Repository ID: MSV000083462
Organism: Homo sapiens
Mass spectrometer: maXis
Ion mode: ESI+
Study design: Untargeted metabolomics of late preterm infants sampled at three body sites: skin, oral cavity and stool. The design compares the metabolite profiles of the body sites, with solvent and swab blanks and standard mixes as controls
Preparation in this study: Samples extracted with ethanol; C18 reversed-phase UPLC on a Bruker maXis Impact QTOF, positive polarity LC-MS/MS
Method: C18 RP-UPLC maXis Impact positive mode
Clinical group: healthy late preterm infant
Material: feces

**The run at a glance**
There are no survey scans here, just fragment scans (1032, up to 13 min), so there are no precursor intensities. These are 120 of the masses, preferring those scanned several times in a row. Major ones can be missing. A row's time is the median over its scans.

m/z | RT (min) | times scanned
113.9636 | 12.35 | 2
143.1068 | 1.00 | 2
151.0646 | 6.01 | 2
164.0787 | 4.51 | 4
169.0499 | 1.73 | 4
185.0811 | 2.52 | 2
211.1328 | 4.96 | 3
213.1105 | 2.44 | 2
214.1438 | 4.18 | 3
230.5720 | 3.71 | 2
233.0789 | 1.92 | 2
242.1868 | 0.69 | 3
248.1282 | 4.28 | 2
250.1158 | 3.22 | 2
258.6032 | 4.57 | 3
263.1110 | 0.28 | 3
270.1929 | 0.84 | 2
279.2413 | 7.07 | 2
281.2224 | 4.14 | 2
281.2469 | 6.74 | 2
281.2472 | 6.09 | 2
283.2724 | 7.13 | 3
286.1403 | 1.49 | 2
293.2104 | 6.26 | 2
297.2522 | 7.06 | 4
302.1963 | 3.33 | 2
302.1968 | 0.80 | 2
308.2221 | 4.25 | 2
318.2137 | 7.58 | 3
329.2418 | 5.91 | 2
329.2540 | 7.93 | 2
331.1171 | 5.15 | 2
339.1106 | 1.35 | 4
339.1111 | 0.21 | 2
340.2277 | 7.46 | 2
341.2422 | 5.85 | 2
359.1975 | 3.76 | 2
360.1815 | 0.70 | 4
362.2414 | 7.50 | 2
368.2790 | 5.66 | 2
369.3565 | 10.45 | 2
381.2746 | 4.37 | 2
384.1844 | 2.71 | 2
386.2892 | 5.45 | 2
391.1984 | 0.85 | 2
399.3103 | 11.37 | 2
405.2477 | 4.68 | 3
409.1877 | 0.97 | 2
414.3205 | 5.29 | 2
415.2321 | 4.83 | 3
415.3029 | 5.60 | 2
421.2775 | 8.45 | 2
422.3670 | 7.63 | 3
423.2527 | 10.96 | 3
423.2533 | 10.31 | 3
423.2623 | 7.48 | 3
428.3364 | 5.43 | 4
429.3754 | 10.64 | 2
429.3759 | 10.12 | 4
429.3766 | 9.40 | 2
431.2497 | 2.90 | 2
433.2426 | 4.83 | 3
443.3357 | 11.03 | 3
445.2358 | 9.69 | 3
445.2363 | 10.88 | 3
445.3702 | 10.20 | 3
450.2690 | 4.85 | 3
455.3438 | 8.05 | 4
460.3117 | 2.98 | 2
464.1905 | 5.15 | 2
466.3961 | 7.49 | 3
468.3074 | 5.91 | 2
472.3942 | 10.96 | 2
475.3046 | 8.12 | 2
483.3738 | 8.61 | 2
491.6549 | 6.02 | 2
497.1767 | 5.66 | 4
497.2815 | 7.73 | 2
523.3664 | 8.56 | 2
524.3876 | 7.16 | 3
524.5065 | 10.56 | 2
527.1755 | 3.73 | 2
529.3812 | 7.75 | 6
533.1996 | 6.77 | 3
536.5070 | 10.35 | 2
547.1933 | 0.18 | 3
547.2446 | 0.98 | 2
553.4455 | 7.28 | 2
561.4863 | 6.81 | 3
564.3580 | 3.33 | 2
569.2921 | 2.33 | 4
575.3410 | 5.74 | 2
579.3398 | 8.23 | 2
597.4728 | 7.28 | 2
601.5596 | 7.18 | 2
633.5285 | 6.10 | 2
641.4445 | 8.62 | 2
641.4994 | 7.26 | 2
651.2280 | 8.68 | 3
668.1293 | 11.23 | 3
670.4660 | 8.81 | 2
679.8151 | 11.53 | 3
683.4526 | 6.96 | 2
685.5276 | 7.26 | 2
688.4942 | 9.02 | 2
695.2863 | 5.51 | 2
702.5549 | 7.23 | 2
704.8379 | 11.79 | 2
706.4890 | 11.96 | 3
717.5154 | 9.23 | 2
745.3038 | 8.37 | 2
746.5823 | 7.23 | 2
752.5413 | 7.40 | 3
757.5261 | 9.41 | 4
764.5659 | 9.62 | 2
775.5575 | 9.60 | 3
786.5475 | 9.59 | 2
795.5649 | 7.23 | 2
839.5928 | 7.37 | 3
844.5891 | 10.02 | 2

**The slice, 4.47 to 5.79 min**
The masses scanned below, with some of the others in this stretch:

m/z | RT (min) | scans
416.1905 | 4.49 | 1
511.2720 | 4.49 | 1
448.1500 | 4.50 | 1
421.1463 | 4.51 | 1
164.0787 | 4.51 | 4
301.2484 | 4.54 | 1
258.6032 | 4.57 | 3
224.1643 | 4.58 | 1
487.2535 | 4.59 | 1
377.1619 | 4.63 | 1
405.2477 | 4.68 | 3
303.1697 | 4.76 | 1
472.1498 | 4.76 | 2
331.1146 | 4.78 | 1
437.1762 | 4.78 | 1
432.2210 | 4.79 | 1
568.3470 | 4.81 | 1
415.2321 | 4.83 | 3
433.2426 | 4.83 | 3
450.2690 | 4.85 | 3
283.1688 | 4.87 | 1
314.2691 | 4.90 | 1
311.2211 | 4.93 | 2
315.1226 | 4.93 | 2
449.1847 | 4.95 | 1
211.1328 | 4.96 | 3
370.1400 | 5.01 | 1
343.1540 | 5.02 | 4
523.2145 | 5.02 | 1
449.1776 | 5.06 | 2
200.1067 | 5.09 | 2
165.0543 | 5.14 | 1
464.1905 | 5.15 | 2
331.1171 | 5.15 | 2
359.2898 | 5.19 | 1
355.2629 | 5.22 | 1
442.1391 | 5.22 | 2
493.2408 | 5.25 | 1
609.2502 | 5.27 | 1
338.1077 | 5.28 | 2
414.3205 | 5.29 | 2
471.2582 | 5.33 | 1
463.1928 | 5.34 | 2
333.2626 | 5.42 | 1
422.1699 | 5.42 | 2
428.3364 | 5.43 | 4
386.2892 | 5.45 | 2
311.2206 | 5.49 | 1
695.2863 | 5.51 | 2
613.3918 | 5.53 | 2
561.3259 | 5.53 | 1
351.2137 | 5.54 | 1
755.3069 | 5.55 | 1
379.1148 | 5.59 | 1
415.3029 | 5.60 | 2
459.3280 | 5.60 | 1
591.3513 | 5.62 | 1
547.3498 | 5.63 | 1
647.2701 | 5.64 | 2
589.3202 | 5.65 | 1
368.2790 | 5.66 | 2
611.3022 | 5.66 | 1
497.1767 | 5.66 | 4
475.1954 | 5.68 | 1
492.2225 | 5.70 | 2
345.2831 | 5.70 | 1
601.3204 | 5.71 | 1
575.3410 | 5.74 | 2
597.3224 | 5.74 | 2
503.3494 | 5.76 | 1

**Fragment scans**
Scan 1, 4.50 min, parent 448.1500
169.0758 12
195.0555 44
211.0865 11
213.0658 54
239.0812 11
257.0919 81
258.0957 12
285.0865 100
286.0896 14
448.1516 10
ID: C24H22N3O6+; most likely C24H21N3O6 as [M+H]+. No structure assigned.
Annotated peaks:
448.1516 C24H22N3O6+ precursor
285.0865 C15H13N2O4+ (C9H9NO2 lost)
257.0919 C14H13N2O3+ (C10H9NO3 lost)
239.0812 C14H11N2O2+
213.0658 C12H9N2O2+
211.0865 C13H11N2O+
195.0555 C12H7N2O+
169.0758 C11H9N2+

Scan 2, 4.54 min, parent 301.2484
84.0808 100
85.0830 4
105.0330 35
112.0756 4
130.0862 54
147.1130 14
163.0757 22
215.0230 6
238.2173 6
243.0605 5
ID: [M+H]+ of C16H32N2O3. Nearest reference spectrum Lys-C10:0, CCCCCCCCCC(=O)NC(CCCCN)C(=O)O; the fit is partial, so an isomer is as likely.
Annotated peaks:
238.2173 C15H28NO+ (CH5NO2 lost)
147.1130 C6H15N2O2+ (C10H18O lost)
130.0862 C6H12NO2+ (C10H21NO lost)
112.0756 C6H10NO+ (C10H23NO2 lost)
84.0808 C5H10N+

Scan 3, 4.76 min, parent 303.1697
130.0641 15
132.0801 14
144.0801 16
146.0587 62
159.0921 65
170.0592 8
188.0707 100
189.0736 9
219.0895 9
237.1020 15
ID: C17H23N2O3+; most likely C17H22N2O3 as [M+H]+. No structure assigned. Likely class: Carboxylic acids and derivatives.
Possible structures for C17H22N2O3 [M+H]+ (probability):
2-(hexanoylamino)-3-(1H-indol-3-yl)propanoic acid, CCCCCC(=O)NC(Cc1c[nH]c2ccccc12)C(=O)O (in silico) (9%)
3-(1H-indol-3-yl)-2-(3-methylpentanoylamino)propanoic acid, CCC(C)CC(=O)NC(Cc1c[nH]c2ccccc12)C(=O)O (8%)
CC(C)C(C)C(=O)NC(Cc1c[nH]c2ccccc12)C(=O)O (7%)
none of these (76%)
Annotated peaks:
237.1020 C15H13N2O+
188.0707 C11H10NO2+ (C6H13NO lost)
170.0592 C11H8NO+ (C6H15NO2 lost)
159.0921 C10H11N2+ (C7H12O3 lost)
146.0587 C9H8NO+ (C8H15NO2 lost)
144.0801 C10H10N+ (C7H13NO3 lost)
132.0801 C9H10N+ (C8H13NO3 lost)
130.0641 C9H8N+ (C8H15NO3 lost)

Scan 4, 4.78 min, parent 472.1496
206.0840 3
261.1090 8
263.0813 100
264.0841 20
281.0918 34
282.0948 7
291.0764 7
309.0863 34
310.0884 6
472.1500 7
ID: C26H22N3O6+; most likely C26H21N3O6 as [M+H]+. No structure assigned.
Possible structures for C26H21N3O6 [M+H]+ (probability):
O=C(NC(Cc1ccc(O)cc1)C(=O)O)c1cc2c([nH]c3ccccc32)c(-c2ccc(CO)o2)n1 (in silico) (21%)
none of these (79%)
Annotated peaks:
472.1500 C26H22N3O6+ precursor
309.0863 C17H13N2O4+ (C9H9NO2 lost)
291.0764 C17H11N2O3+ (C9H11NO3 lost)
281.0918 C16H13N2O3+ (C10H9NO3 lost)
263.0813 C16H11N2O2+

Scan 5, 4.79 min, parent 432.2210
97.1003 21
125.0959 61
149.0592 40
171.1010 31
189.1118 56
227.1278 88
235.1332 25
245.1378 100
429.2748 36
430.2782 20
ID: C20H34NO9+; most likely C20H30O9 as [M+NH4]+. No structure assigned. Another ion of the same compound would help confirm this.
Annotated peaks:
245.1378 C12H21O5+ (C8H13NO4 lost)
235.1332 C14H19O3+ (C6H15NO6 lost)
227.1278 C12H19O4+
189.1118 C9H17O4+
171.1010 C9H15O3+
149.0592 C9H9O2+
125.0959 C8H13O+
97.1003 C7H13+

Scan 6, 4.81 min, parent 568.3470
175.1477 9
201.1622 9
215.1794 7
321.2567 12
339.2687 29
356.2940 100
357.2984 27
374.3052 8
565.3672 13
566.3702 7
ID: Level 3: related to the [M+H]+ ion of a known compound, CC(CCC(=O)O)C1CCC2C3CCC4CC(OC5OC(C(=O)O)C(O)C(O)C5O)CCC4(C)C3CC(O)C12C, with +HN -O (-0.9840 Da). That gives C30H49NO9 ([M+H]+). Treat the relationship as a lead only.
Annotated peaks:
356.2940 C24H38NO+
339.2687 C24H35O+
215.1794 C16H23+
201.1622 C15H21+
175.1477 C13H19+

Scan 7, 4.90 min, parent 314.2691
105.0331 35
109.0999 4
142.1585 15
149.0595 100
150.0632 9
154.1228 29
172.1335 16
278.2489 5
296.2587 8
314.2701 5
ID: Ion formula C18H36NO3+; adduct and structure open.

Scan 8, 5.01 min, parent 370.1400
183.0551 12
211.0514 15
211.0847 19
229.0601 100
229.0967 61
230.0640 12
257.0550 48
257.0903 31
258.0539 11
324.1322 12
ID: Best ion formula, uncertain: C19H20N3O5+.
Annotated peaks:
324.1322 C18H18N3O3+ (CH2O2 lost)
257.0903 C14H13N2O3+ (C5H7NO2 lost)
257.0550 C13H9N2O4+ (C6H11NO lost)
229.0967 C13H13N2O2+ (C6H7NO3 lost)
229.0601 C12H9N2O3+ (C7H11NO2 lost)
211.0514 C12H7N2O2+ (C7H13NO3 lost)
183.0551 C11H7N2O+ (C8H13NO4 lost)

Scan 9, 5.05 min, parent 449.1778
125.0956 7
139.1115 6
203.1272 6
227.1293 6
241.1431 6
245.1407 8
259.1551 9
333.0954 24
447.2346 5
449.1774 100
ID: Best ion formula, uncertain: C21H30NaO9+. This scan alone may not settle the call.
Annotated peaks:
449.1774 C21H30NaO9+ precursor
333.0954 C15H18NaO7+ (C6H12O2 lost)
259.1551 C13H23O5+ (C8H7NaO4 lost)
227.1293 C12H19O4+
203.1272 C10H19O4+
139.1115 C9H15O+
125.0956 C8H13O+

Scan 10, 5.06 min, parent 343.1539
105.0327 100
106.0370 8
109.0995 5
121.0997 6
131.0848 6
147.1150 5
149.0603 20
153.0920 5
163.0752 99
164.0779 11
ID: C20H23O5+; most likely C20H22O5 as [M+H]+. No structure assigned.
Annotated peaks:
163.0752 C10H11O2+ (C10H12O3 lost)
153.0920 C9H13O2+ (C11H10O3 lost)
149.0603 C9H9O2+ (C11H14O3 lost)
131.0848 C10H11+
121.0997 C9H13+
105.0327 C7H5O+

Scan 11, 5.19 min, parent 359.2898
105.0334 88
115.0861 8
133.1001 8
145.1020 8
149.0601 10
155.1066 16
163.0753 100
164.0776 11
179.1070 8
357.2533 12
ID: Ion formula C19H39N2O4+; adduct and structure open. Another ion of the same compound would help confirm this.
Annotated peaks:
179.1070 C11H15O2+
163.0753 C10H11O2+
155.1066 C9H15O2+
149.0601 C9H9O2+
145.1020 C11H13+
133.1001 C10H13+
115.0861 C5H11N2O+
105.0334 C7H5O+

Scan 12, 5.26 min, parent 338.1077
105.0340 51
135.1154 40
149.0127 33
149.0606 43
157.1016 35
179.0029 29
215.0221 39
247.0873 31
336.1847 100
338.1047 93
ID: Low-mass fragments fit 157.1016 C12H13+.

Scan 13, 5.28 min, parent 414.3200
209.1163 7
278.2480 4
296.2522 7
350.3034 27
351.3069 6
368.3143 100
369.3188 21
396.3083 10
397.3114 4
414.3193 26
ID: C23H44NO5+; most likely C23H43NO5 as [M+H]+. No structure assigned.
Annotated peaks:
414.3193 C23H44NO5+ precursor
396.3083 C23H42NO4+ (H2O lost)
368.3143 C22H42NO3+ (CH2O2 lost)
350.3034 C22H40NO2+ (CH2O2 + H2O lost)
209.1163 C12H17O3+

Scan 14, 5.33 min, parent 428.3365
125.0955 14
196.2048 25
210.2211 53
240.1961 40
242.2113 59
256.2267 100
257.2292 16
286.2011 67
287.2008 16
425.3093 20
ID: Best ion formula, uncertain: C24H46NO5+. This scan alone may not settle the call.
Possible structures for C24H45NO5 [M+H]+ (probability):
CCC(C)C(NC(=O)CCCCCCCCCCCCCCCCC(=O)O)C(=O)O (in silico) (7%)
CC(C)CC(NC(=O)CCCCCCCCCCCCCCCCC(=O)O)C(=O)O (in silico) (3%)
none of these (90%)
Annotated peaks:
286.2011 C15H28NO4+ (C9H18O lost)
256.2267 C15H30NO2+ (C9H16O3 lost)
242.2113 C14H28NO2+ (C10H18O3 lost)
240.1961 C14H26NO2+ (C10H20O3 lost)
210.2211 C14H28N+
196.2048 C13H26N+
125.0955 C8H13O+

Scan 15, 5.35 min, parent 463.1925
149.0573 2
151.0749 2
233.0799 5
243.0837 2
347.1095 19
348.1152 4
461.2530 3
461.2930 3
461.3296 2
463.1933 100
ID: Best ion formula, uncertain: C22H32NaO9+.
Annotated peaks:
463.1933 C22H32NaO9+ precursor
347.1095 C16H20NaO7+ (C6H12O2 lost)
243.0837 C9H16NaO6+
151.0749 C9H11O2+
149.0573 C7H10NaO2+

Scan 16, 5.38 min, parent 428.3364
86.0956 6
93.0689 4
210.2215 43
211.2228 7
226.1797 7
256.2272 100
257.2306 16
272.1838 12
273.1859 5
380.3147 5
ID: Best ion formula, uncertain: C24H46NO5+. This scan alone may not settle the call.
Possible structures for C24H45NO5 [M+H]+ (probability):
CCC(C)C(NC(=O)CCCCCCCCCCCCCCCCC(=O)O)C(=O)O (in silico) (7%)
CC(C)CC(NC(=O)CCCCCCCCCCCCCCCCC(=O)O)C(=O)O (in silico) (3%)
none of these (90%)
Annotated peaks:
380.3147 C23H42NO3+ (CH4O2 lost)
272.1838 C14H26NO4+ (C10H20O lost)
256.2272 C15H30NO2+ (C9H16O3 lost)
226.1797 C13H24NO2+
210.2215 C14H28N+
86.0956 C5H12N+

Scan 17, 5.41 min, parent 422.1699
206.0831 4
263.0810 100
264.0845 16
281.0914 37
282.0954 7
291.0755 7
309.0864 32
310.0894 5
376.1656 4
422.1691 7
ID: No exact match. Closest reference: a known compound, CC(C)CC(NC(=O)c1cc(-c2ccccn2)nc2ccccc12)C(=O)O ([M+H]+ 364.1656), shifted by +58.0055 (+C2H2O2). So [M+H]+ of C23H23N3O5. The formula is firmer than the structure.
Annotated peaks:
422.1691 C23H24N3O5+ precursor
376.1656 C22H22N3O3+ (CH2O2 lost)
309.0864 C17H13N2O4+ (C6H11NO lost)
291.0755 C17H11N2O3+ (C6H13NO2 lost)
281.0914 C16H13N2O3+ (C7H11NO2 lost)
263.0810 C16H11N2O2+ (C7H13NO3 lost)

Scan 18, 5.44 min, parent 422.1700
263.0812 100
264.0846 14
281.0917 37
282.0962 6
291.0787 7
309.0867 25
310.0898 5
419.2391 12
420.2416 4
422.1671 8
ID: C23H24N3O5+; most likely C23H23N3O5 as [M+H]+. No structure assigned.
Possible structures for C23H23N3O5 [M+H]+ (probability):
CC(C)CC(NC(=O)c1cc2c([nH]c3ccccc32)c(-c2ccc(CO)o2)n1)C(=O)O (in silico) (11%)
CCC(C)C(NC(=O)c1cc2c([nH]c3ccccc32)c(-c2ccc(CO)o2)n1)C(=O)O (in silico) (8%)
none of these (81%)
Annotated peaks:
422.1671 C23H24N3O5+ precursor
309.0867 C17H13N2O4+ (C6H11NO lost)
281.0917 C16H13N2O3+ (C7H11NO2 lost)
263.0812 C16H11N2O2+ (C7H13NO3 lost)

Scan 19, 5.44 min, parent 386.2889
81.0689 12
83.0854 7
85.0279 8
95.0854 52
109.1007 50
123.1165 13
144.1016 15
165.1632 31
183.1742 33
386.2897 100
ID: C21H40NO5+; most likely C21H39NO5 as [M+H]+. No structure assigned.
Annotated peaks:
386.2897 C21H40NO5+ precursor
183.1742 C12H23O+
165.1632 C12H21+
144.1016 C7H14NO2+
123.1165 C9H15+
109.1007 C8H13+
95.0854 C7H11+
85.0279 C4H5O2+
83.0854 C6H11+
81.0689 C6H9+

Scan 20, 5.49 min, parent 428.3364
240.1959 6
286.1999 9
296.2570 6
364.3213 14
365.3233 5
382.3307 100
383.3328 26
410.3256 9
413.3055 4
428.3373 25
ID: Best ion formula, uncertain: C24H46NO5+.
Possible structures for C24H45NO5 [M+H]+ (probability):
CCC(C)C(NC(=O)CCCCCCCCCCCCCCCCC(=O)O)C(=O)O (in silico) (10%)
CC(C)CC(NC(=O)CCCCCCCCCCCCCCCCC(=O)O)C(=O)O (in silico) (4%)
none of these (86%)
Annotated peaks:
428.3373 C24H46NO5+ precursor
410.3256 C24H44NO4+ (H2O lost)
382.3307 C23H44NO3+ (CH2O2 lost)
364.3213 C23H42NO2+ (CH2O2 + H2O lost)
296.2570 C18H34NO2+ (C6H12O3 lost)
286.1999 C15H28NO4+ (C9H18O lost)
240.1959 C14H26NO2+ (C10H20O3 lost)

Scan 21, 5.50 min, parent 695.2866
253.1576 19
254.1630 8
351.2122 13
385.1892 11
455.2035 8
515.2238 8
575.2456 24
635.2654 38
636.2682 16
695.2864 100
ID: Best ion formula, uncertain: C32H48NaO15+.
Annotated peaks:
695.2864 C32H48NaO15+ precursor
635.2654 C30H44NaO13+ (C2H4O2 lost)
515.2238 C26H36NaO9+ (C6H12O6 lost)
455.2035 C24H32NaO7+
385.1892 C19H29O8+

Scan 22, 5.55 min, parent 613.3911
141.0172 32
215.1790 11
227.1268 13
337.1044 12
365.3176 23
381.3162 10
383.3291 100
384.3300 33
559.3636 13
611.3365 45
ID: C33H57O10+; most likely C33H56O10 as [M+H]+. No structure assigned. This scan alone may not settle the call.
Annotated peaks:
559.3636 C33H51O7+ (3 H2O lost)
383.3291 C27H43O+
227.1268 C12H19O4+
215.1790 C16H23+
141.0172 C6H5O4+

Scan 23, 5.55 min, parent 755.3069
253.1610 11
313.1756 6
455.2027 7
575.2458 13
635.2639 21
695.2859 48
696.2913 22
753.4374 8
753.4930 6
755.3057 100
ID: Best ion formula, uncertain: C34H52NaO17+.
Annotated peaks:
755.3057 C34H52NaO17+ precursor
695.2859 C32H48NaO15+ (C2H4O2 lost)
635.2639 C30H44NaO13+ (C4H8O4 lost)
575.2458 C28H40NaO11+ (C6H12O6 lost)
455.2027 C24H32NaO7+
313.1756 C18H26NaO3+
253.1610 C18H21O+

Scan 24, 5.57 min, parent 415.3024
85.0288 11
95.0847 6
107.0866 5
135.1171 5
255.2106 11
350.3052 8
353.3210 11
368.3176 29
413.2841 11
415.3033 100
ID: Low-mass fragments fit 135.1171 C10H15+, 107.0866 C8H11+, 85.0288 C4H5O2+.

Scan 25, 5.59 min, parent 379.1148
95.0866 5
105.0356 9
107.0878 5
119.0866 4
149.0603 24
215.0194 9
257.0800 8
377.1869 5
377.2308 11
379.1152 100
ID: Best ion formula, uncertain: C20H20NaO6+. This scan alone may not settle the call.
Annotated peaks:
379.1152 C20H20NaO6+ precursor
149.0603 C9H9O2+
119.0866 C9H11+
95.0866 C7H11+

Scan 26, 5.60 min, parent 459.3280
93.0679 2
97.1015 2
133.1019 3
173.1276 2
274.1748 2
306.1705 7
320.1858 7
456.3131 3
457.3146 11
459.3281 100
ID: Low-mass fragments fit 133.1019 C10H13+, 97.1015 C7H13+.

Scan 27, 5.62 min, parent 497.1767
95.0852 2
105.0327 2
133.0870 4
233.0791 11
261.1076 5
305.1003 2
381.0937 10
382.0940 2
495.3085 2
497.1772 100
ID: C25H30NaO9+; most likely C25H30O9 as [M+Na]+. No structure assigned. This scan alone may not settle the call.
Annotated peaks:
497.1772 C25H30NaO9+ precursor
381.0937 C19H18NaO7+ (C6H12O2 lost)
261.1076 C13H18NaO4+
133.0870 C6H13O3+
105.0327 C7H5O+
95.0852 C7H11+

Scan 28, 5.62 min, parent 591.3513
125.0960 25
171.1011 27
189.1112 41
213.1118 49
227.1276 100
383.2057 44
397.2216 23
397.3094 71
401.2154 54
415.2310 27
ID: Ranked ion formulas (unconfirmed): C33H51O9+ 0.16.

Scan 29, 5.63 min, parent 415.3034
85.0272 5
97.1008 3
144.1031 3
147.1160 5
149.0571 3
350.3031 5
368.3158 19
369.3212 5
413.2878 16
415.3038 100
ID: Low-mass fragments fit 144.1031 C7H14NO2+, 97.1008 C7H13+.

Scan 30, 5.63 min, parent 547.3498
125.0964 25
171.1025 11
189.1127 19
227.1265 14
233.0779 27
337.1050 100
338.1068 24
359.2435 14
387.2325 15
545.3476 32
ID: Best ion formula, uncertain: C28H51O10+. This scan alone may not settle the call.

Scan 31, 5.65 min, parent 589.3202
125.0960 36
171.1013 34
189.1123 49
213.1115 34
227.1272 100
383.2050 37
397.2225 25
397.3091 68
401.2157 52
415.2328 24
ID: Best ion formula, uncertain: C29H49O12+.
Annotated peaks:
415.2328 C21H35O8+ (C8H14O4 lost)
401.2157 C20H33O8+ (C9H16O4 lost)
397.3091 C27H41O2+
397.2225 C21H33O7+ (C8H16O5 lost)
383.2050 C20H31O7+
227.1272 C12H19O4+
213.1115 C11H17O4+
189.1123 C9H17O4+
171.1013 C9H15O3+
125.0960 C8H13O+

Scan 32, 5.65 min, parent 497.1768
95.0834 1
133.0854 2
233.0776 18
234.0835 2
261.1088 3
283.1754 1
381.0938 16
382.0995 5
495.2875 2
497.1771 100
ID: C25H30NaO9+; most likely C25H30O9 as [M+Na]+. No structure assigned. Likely class: Benzene and substituted derivatives.
Annotated peaks:
497.1771 C25H30NaO9+ precursor
381.0938 C19H18NaO7+ (C6H12O2 lost)
261.1088 C13H18NaO4+
233.0776 C11H14NaO4+
133.0854 C6H13O3+

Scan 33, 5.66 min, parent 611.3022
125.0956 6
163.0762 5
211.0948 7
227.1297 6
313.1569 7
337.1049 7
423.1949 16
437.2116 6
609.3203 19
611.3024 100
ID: Ion formula C29H48NaO12+; adduct and structure open. This scan alone may not settle the call.

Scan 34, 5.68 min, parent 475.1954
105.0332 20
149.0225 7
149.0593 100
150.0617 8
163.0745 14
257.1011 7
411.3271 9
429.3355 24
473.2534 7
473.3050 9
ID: Elutes with scan 27, and the two masses fit one molecule, C25H30O9, as [M+Na]+ there and [M+H]+ here. That would make the ion C25H31O9+.
Annotated peaks:
257.1011 C12H17O6+
163.0745 C10H11O2+
149.0593 C9H9O2+
149.0225 C8H5O3+
105.0332 C7H5O+

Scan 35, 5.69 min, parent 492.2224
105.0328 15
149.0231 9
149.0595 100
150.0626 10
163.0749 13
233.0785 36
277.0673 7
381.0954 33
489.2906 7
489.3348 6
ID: Elutes with scan 27, and the two masses fit one molecule, C25H30O9, as [M+Na]+ there and [M+NH4]+ here. The ion is then C25H34NO9+.
Annotated peaks:
163.0749 C10H11O2+
149.0595 C9H9O2+
149.0231 C8H5O3+
105.0328 C7H5O+

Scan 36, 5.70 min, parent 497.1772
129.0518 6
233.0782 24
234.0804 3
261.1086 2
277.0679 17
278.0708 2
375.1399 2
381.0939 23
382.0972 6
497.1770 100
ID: C25H30NaO9+; most likely C25H30O9 as [M+Na]+. No structure assigned. Likely class: Benzene and substituted derivatives.
Annotated peaks:
497.1770 C25H30NaO9+ precursor
381.0939 C19H18NaO7+ (C6H12O2 lost)
375.1399 C18H24NaO7+ (C7H6O2 lost)
277.0679 C12H14NaO6+
261.1086 C13H18NaO4+
233.0782 C11H14NaO4+
129.0518 C4H10NaO3+

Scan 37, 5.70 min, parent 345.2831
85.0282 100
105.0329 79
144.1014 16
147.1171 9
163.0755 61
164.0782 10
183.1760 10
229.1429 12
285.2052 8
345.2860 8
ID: Best ion formula, uncertain: C19H38NO4+. The selected precursor is its M+1 isotope peak.

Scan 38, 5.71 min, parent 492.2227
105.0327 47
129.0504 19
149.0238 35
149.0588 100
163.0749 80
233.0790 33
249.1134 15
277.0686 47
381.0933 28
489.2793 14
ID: Comes out with scan 27, and together they fit one molecule, C25H30O9, as [M+Na]+ there and [M+NH4]+ here. The ion is then C25H34NO9+.
Annotated peaks:
277.0686 C14H13O6+
249.1134 C14H17O4+
233.0790 C13H13O4+
163.0749 C10H11O2+
149.0588 C9H9O2+
149.0238 C8H5O3+
105.0327 C7H5O+

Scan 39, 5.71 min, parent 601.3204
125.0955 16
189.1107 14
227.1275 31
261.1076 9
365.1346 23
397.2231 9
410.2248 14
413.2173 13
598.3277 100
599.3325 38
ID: Ion formula C30H49O12+; adduct and structure open. This scan alone may not settle the call. Much of the strong signal is not assigned to this ion.

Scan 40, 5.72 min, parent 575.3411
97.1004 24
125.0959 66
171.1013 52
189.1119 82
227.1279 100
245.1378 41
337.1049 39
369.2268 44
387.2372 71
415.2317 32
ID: Best ion formula, uncertain: C29H51O11+.
Annotated peaks:
415.2317 C21H35O8+ (C8H16O3 lost)
387.2372 C20H35O7+ (C9H16O4 lost)
369.2268 C20H33O6+
245.1378 C12H21O5+
227.1279 C12H19O4+
189.1119 C9H17O4+
171.1013 C9H15O3+
125.0959 C8H13O+
97.1004 C7H13+

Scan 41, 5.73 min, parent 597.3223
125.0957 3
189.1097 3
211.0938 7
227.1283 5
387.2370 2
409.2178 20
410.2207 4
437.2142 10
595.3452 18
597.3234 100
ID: Best ion formula, uncertain: C29H50NaO11+.
Annotated peaks:
597.3234 C29H50NaO11+ precursor
437.2142 C21H34NaO8+ (C8H16O3 lost)
409.2178 C20H34NaO7+ (C9H16O4 lost)
227.1283 C12H19O4+
211.0938 C9H16NaO4+
125.0957 C8H13O+

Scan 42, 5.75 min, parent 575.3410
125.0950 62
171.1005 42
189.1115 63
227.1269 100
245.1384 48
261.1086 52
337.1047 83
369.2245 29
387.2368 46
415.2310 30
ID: Best ion formula, uncertain: C29H51O11+.
Annotated peaks:
415.2310 C21H35O8+ (C8H16O3 lost)
387.2368 C20H35O7+ (C9H16O4 lost)
369.2245 C20H33O6+
245.1384 C12H21O5+
227.1269 C12H19O4+
189.1115 C9H17O4+
171.1005 C9H15O3+
125.0950 C8H13O+

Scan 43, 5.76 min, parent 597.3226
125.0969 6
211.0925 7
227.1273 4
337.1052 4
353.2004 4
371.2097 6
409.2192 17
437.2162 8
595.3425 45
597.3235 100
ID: Ion formula C29H50NaO11+; adduct and structure open. This scan alone may not settle the call.

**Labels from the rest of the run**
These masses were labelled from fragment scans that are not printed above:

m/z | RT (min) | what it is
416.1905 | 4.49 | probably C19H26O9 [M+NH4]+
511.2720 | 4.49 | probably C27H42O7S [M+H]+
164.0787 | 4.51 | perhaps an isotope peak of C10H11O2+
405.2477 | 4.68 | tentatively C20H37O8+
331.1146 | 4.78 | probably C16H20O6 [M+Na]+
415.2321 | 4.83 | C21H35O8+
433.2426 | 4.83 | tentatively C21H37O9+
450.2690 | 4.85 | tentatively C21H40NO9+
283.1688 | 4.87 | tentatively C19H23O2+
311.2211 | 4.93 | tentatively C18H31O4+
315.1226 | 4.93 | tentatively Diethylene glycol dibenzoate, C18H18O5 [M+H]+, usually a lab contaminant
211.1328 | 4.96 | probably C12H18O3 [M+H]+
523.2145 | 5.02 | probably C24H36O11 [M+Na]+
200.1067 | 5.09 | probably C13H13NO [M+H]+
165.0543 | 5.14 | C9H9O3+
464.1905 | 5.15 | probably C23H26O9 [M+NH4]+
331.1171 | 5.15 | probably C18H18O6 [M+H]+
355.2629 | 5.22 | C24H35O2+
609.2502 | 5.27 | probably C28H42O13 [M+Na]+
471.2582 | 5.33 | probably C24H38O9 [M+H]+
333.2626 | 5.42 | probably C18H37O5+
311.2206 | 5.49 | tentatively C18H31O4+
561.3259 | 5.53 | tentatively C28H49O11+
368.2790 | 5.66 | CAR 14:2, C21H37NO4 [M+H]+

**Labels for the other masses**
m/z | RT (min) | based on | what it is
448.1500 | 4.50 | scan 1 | probably C24H21N3O6 [M+H]+
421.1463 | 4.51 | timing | probably [M+Na]+ of the molecule that gives 416.1905 (C19H26O9)
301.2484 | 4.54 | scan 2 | tentatively Lys-C10:0 or an isomer, C16H32N2O3 [M+H]+
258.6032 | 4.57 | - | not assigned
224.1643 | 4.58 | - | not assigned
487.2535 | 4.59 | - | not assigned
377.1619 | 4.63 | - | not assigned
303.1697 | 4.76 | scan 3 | probably C17H22N2O3 [M+H]+
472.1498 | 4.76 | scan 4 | probably C26H21N3O6 [M+H]+
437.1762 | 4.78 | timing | probably [M+Na]+ of the molecule that gives 432.2210 (C20H30O9)
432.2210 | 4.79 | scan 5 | probably C20H30O9 [M+NH4]+
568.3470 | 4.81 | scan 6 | probably C30H49NO9 [M+H]+
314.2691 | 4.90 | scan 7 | probably C18H36NO3+
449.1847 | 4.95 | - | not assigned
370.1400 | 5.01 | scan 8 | tentatively C19H20N3O5+
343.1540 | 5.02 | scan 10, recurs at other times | probably C20H22O5 [M+H]+ (perhaps background, or a peak's tail)
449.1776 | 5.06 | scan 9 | tentatively C21H30NaO9+
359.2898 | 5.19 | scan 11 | probably C19H39N2O4+
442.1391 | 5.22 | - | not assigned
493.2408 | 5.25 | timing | probably [M+Na]+ of the molecule that gives 471.2582 (C24H38O9)
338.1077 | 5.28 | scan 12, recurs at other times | not assigned (perhaps background, or a peak's tail)
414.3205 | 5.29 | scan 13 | probably C23H43NO5 [M+H]+
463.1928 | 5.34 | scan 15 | tentatively C22H32NaO9+
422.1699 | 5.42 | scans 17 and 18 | probably C23H23N3O5 [M+H]+
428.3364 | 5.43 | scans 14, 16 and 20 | tentatively C24H46NO5+
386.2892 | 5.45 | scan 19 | probably C21H39NO5 [M+H]+
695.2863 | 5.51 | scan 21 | tentatively C32H48NaO15+
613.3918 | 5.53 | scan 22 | probably C33H56O10 [M+H]+
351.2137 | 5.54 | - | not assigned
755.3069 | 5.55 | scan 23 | tentatively C34H52NaO17+
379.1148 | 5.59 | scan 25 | tentatively C20H20NaO6+
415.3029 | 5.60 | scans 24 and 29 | not assigned
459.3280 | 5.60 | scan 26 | not assigned
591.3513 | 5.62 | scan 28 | not assigned
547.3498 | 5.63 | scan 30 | tentatively C28H51O10+
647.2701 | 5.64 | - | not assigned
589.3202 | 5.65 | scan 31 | tentatively C29H49O12+
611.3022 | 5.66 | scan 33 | probably C29H48NaO12+
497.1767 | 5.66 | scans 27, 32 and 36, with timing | probably [M+Na]+ of the molecule that gives 475.1954 (C25H30O9)
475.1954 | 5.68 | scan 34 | probably C25H30O9 [M+H]+
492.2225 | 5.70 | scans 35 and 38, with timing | probably [M+NH4]+ of the molecule that gives 475.1954 (C25H30O9)
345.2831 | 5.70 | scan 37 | perhaps an isotope peak of C19H38NO4+
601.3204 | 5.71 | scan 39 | probably C30H49O12+ (the spectrum may be mixed)
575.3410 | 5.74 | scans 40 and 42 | tentatively C29H51O11+
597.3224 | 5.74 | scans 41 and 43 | tentatively C29H50NaO11+
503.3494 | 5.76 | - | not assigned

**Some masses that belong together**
- At 4.49 min, 2 masses probably come from one molecule, C19H26O9: 416.1905 [M+NH4]+ and 421.1463 [M+Na]+.
- At 4.79 min, 2 masses probably come from one molecule, C20H30O9: 432.2210 [M+NH4]+ and 437.1762 [M+Na]+.
- At 5.33 min, 2 masses probably come from one molecule, C24H38O9: 471.2582 [M+H]+ and 493.2408 [M+Na]+.
- At 5.68 min, 3 masses probably come from one molecule, C25H30O9: 475.1954 [M+H]+, 497.1767 [M+Na]+ and 492.2225 [M+NH4]+.